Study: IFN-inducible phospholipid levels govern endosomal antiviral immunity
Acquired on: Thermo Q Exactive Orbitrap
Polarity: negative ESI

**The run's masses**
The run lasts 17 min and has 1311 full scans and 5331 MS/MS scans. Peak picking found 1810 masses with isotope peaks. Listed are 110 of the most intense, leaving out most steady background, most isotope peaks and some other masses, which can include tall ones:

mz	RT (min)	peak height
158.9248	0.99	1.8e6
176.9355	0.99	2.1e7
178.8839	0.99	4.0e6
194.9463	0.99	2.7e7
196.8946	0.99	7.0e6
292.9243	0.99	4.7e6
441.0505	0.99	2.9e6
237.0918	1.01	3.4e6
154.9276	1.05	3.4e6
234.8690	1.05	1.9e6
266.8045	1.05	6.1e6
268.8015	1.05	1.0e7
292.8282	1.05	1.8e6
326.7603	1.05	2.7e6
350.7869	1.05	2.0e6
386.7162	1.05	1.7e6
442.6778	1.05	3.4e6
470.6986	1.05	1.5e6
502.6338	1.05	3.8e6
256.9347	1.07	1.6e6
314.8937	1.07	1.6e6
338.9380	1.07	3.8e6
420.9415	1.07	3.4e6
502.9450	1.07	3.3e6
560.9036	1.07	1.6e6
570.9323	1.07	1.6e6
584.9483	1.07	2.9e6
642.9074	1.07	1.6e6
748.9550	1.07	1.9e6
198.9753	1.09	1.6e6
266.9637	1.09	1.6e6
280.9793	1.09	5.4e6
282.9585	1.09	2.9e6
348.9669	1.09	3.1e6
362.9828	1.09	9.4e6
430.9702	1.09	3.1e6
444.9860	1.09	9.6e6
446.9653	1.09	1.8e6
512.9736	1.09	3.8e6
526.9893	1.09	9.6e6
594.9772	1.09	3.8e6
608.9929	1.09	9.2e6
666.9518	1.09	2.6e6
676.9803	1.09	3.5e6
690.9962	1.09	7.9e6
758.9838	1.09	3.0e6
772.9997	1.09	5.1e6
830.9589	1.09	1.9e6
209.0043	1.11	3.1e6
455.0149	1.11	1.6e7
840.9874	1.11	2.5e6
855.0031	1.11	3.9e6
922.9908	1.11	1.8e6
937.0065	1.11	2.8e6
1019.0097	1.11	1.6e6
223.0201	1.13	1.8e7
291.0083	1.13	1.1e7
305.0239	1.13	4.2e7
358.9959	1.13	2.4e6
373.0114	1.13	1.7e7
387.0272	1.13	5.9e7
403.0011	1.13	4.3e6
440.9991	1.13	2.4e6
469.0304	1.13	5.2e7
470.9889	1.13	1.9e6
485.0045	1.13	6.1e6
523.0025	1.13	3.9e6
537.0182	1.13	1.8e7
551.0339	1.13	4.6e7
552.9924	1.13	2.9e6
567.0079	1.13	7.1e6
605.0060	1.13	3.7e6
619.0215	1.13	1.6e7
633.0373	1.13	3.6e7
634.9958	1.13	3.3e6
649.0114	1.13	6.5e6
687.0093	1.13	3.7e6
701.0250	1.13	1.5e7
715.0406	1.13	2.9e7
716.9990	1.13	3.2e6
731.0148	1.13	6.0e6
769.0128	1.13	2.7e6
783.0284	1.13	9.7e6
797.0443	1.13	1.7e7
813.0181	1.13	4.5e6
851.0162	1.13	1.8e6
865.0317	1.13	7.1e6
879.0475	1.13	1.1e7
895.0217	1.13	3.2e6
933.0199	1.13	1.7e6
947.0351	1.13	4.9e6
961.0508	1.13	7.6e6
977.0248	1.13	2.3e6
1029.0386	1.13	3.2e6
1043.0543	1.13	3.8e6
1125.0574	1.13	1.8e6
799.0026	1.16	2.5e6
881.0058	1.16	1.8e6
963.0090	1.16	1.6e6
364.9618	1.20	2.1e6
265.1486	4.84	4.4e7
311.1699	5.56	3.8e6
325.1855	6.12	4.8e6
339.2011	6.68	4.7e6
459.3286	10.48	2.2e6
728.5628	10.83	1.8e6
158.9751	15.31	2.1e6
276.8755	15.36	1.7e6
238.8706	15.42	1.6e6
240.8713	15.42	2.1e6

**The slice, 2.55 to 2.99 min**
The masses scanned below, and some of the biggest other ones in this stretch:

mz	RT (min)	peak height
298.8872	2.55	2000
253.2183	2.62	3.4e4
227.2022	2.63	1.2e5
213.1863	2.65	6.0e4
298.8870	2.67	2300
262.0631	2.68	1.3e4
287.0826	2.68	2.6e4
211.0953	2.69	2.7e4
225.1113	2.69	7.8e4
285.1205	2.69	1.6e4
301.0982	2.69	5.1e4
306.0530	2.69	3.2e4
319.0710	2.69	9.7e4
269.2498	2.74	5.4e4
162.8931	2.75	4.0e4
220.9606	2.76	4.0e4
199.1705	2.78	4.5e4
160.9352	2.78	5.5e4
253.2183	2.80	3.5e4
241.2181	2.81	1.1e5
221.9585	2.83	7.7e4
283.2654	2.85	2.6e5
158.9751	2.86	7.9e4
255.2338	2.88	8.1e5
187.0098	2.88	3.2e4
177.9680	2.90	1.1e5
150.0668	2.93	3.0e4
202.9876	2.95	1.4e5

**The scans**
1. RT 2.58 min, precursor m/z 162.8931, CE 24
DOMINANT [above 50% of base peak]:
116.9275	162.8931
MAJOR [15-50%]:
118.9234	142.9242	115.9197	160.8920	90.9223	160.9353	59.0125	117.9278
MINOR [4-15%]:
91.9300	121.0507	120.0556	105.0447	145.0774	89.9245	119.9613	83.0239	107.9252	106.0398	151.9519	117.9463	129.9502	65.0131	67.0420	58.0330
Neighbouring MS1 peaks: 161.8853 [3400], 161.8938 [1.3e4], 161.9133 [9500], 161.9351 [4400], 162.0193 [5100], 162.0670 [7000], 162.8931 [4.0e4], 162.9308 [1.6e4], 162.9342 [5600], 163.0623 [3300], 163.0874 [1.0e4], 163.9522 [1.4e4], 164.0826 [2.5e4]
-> Reads as inorganic or metal-containing ion. Confidence 0.80.

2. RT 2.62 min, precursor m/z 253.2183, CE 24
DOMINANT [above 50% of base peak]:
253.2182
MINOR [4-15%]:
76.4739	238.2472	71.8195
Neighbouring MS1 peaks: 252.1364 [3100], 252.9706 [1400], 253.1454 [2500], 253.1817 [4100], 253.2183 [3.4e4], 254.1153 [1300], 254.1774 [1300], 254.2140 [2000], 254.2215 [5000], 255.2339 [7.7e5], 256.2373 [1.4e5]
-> Tentative composition C16H29O2-. This scan alone may not settle the call.

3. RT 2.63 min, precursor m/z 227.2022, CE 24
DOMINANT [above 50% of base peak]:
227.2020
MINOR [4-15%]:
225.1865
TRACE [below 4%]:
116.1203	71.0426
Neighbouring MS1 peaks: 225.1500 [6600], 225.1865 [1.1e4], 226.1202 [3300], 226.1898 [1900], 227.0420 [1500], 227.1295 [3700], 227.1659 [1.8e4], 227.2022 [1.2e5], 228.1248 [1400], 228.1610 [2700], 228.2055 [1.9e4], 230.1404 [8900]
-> Tentative composition C14H27O2-. This scan alone may not settle the call.

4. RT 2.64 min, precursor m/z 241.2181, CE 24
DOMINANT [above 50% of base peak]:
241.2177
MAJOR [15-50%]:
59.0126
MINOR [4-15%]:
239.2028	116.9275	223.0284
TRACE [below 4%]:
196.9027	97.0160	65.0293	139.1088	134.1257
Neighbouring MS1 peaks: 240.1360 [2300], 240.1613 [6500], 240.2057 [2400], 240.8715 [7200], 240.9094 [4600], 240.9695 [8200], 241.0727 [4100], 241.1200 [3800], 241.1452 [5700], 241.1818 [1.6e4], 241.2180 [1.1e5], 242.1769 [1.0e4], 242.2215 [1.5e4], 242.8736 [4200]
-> Ion C15H29O2-, likely [M-H]- of C15H30O2; structure open.

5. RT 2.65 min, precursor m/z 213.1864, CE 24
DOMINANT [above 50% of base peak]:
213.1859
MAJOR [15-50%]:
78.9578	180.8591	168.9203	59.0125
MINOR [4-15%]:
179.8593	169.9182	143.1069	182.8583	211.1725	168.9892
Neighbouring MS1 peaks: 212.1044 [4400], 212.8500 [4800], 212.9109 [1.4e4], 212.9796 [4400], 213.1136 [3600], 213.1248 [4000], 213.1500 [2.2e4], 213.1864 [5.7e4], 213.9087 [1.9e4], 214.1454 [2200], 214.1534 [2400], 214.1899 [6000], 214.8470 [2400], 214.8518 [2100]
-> Tentative composition C13H25O2-. This scan alone may not settle the call. The spectrum may be mixed.

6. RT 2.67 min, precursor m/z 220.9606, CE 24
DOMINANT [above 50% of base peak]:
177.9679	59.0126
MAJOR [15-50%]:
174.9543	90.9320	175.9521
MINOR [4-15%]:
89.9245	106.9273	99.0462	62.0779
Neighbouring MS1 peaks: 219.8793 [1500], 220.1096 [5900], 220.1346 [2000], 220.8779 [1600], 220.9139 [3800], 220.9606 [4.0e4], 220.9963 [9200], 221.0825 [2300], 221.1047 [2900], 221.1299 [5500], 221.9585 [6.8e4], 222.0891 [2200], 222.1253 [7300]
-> Reads as inorganic or metal-containing ion. Confidence 0.80.

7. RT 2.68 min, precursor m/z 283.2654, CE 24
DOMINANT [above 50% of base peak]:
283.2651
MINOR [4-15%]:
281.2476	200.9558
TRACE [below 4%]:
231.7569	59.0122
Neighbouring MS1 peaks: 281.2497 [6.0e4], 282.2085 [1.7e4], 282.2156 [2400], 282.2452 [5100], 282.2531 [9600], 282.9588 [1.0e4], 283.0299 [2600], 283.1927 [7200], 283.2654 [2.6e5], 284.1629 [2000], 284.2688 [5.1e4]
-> Composition C18H35O2-; not identified further. This scan alone may not settle the call.

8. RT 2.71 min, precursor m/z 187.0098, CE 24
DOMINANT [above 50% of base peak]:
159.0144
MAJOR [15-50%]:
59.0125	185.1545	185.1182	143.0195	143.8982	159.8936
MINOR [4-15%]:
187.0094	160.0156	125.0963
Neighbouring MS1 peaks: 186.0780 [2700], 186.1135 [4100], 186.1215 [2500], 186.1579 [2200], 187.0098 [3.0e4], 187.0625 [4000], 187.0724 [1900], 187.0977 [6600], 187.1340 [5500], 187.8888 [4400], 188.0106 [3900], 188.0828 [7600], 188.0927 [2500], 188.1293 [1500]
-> Precursor loses CO to 159.0144, CO2 to 143.0195.

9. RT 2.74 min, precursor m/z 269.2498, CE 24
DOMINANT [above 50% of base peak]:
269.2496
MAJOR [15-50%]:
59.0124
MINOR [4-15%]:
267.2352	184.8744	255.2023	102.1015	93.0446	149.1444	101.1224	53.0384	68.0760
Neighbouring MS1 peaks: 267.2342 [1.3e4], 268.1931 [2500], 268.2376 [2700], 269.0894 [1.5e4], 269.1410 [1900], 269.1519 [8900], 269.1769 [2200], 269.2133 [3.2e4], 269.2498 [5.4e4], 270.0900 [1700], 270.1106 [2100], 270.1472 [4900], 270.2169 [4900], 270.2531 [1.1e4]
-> Composition C17H33O2-; not identified further. This scan alone may not settle the call. The spectrum may be mixed.

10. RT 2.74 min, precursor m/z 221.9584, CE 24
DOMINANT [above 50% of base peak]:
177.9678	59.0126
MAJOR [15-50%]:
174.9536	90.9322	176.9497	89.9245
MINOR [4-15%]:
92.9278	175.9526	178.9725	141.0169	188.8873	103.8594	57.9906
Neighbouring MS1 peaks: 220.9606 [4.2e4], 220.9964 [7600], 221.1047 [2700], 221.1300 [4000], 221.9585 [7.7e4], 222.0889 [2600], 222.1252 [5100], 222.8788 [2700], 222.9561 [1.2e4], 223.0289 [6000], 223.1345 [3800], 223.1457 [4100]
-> Reads as inorganic or metal-containing ion. Confidence 0.80.

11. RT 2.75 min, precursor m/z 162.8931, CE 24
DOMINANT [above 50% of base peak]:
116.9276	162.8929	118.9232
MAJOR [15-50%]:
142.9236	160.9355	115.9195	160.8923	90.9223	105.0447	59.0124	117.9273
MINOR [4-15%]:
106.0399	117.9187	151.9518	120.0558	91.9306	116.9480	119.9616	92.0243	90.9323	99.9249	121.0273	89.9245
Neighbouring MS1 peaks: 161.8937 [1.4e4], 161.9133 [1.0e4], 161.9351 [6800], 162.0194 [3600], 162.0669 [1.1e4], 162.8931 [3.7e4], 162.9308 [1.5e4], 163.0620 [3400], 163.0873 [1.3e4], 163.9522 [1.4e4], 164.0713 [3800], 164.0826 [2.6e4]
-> Reads as inorganic or metal-containing ion. Confidence 0.80. The spectrum may be mixed.

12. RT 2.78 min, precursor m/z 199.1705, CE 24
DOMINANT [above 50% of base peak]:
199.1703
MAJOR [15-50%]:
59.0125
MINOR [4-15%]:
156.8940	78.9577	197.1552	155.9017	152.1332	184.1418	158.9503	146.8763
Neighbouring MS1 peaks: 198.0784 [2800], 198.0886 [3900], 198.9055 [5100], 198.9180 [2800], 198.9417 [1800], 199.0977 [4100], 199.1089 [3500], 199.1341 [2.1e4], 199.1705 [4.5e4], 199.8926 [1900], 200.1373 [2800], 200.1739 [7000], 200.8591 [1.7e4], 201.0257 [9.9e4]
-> Tentative composition C12H23O2-. This scan alone may not settle the call.

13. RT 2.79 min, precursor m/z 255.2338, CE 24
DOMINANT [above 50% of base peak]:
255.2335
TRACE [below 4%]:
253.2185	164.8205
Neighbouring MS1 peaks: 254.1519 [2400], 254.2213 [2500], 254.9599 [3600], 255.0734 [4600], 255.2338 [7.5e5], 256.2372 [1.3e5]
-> Ion C16H31O2-, likely [M-H]- of C16H32O2; structure open.

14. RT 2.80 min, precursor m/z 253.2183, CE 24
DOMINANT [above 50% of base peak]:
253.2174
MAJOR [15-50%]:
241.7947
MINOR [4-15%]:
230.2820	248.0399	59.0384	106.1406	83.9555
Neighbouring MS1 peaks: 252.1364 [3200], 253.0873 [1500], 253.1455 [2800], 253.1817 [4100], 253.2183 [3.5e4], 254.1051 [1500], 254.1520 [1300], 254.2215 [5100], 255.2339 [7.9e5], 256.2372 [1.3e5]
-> Tentative composition C16H29O2-.

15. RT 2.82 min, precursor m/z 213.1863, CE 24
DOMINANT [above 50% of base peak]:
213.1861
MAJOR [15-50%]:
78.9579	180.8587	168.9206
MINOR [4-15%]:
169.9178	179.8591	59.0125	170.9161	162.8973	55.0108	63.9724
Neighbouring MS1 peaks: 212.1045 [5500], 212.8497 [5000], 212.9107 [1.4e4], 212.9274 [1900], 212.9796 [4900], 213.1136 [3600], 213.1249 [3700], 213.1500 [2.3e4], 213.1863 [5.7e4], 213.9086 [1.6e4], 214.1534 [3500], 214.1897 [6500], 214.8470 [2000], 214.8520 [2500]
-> Tentative composition C13H25O2-. This scan alone may not settle the call. The spectrum may be mixed.

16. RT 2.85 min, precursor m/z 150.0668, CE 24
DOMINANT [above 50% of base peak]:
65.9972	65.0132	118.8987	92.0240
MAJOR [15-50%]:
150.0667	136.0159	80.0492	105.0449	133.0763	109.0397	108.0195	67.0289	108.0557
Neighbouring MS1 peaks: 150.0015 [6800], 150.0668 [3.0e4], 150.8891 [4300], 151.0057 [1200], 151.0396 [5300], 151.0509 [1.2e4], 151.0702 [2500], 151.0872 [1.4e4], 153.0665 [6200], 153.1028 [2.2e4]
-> Precursor loses C2H2O to 108.0557, C3H6 to 108.0195, CH3NO to 105.0449.

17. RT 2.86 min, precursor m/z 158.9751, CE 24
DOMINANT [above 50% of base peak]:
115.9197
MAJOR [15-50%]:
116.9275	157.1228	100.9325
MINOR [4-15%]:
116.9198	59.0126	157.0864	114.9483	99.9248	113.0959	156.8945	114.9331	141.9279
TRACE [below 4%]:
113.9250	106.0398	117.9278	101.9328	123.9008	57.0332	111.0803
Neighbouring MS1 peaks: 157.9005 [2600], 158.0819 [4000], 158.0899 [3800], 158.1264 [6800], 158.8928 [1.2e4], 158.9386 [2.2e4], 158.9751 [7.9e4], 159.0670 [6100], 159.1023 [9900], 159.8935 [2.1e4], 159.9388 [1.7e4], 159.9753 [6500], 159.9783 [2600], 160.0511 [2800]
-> Reads as inorganic or metal-containing ion. Confidence 0.80.

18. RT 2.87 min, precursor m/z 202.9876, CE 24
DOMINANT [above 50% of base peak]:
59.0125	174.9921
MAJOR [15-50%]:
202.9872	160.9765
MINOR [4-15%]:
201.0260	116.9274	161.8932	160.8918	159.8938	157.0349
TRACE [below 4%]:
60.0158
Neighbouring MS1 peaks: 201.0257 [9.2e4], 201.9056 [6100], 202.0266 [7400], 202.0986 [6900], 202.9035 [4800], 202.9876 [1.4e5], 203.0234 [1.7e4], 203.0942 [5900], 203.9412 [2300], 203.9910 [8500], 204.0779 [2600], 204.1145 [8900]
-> Precursor loses CO to 174.9921, C2H2O to 160.9765.

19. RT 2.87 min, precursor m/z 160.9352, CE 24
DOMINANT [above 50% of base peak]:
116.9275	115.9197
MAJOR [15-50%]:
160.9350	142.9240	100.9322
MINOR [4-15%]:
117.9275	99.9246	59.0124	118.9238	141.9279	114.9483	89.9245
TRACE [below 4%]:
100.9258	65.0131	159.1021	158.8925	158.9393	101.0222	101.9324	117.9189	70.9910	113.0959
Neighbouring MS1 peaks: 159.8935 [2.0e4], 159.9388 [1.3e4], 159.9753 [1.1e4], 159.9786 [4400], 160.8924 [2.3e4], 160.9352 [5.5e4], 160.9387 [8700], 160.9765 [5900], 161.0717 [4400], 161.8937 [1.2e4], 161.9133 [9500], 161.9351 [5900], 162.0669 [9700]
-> Reads as inorganic or metal-containing ion. Confidence 0.80.

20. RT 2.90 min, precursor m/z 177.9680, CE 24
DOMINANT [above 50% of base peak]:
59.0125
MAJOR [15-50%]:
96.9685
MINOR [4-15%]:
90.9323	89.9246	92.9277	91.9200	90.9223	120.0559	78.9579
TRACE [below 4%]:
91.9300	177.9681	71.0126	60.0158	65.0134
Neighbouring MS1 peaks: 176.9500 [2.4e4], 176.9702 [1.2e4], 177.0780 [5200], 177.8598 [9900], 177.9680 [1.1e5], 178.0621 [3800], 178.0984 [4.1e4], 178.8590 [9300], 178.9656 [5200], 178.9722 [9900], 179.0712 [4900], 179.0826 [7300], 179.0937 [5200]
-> Reads as inorganic or metal-containing ion. Confidence 0.80.

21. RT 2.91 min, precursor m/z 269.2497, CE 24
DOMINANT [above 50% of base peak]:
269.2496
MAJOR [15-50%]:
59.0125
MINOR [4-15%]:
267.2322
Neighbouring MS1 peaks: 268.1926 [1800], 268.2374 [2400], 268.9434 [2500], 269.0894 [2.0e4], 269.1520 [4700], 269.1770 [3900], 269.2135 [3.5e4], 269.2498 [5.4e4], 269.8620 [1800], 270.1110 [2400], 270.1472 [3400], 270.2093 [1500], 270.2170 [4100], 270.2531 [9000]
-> Composition C17H33O2-; not identified further. The spectrum may be mixed.

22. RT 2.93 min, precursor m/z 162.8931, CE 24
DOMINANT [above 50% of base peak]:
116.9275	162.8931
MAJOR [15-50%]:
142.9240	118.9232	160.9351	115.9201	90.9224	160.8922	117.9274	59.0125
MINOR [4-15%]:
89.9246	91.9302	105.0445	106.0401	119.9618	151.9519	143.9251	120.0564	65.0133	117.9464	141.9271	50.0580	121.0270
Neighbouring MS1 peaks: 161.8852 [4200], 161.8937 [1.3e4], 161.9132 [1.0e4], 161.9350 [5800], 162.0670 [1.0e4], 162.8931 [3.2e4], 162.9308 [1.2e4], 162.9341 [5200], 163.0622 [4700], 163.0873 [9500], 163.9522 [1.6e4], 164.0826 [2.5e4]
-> Reads as inorganic or metal-containing ion. Confidence 0.80. The spectrum may be mixed.

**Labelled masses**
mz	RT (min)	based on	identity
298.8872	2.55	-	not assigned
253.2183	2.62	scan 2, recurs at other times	tentatively C16H29O2- (perhaps background, or a peak's tail)
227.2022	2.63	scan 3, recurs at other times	tentatively C14H27O2- (perhaps background, or a peak's tail)
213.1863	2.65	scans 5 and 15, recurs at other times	tentatively C13H25O2- (the spectrum may be mixed) (perhaps background, or a peak's tail)
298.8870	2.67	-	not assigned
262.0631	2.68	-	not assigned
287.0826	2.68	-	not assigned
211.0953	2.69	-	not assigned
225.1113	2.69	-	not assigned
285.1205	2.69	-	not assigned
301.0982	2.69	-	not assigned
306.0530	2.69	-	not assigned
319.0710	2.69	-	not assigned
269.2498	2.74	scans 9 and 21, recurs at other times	probably C17H33O2- (the spectrum may be mixed) (perhaps background, or a peak's tail)
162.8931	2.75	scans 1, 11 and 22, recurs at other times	probably an inorganic or metal-containing ion (perhaps background, or a peak's tail)
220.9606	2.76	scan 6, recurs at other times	probably an inorganic or metal-containing ion (perhaps background, or a peak's tail)
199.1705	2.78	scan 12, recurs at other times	tentatively C12H23O2- (perhaps background, or a peak's tail)
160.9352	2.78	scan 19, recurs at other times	probably an inorganic or metal-containing ion (perhaps background, or a peak's tail)
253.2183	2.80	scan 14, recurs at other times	tentatively C16H29O2- (perhaps background, or a peak's tail)
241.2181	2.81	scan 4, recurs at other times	probably C15H30O2 [M-H]- (perhaps background, or a peak's tail)
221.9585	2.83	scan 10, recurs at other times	probably an inorganic or metal-containing ion (perhaps background, or a peak's tail)
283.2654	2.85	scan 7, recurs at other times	probably C18H35O2- (perhaps background, or a peak's tail)
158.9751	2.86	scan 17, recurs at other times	probably an inorganic or metal-containing ion (perhaps background, or a peak's tail)
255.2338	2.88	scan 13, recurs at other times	probably C16H32O2 [M-H]- (perhaps background, or a peak's tail)
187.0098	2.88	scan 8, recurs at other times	not assigned (perhaps background, or a peak's tail)
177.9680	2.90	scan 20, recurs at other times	probably an inorganic or metal-containing ion (perhaps background, or a peak's tail)
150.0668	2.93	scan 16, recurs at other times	not assigned (perhaps background, or a peak's tail)
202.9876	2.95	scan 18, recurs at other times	not assigned (perhaps background, or a peak's tail)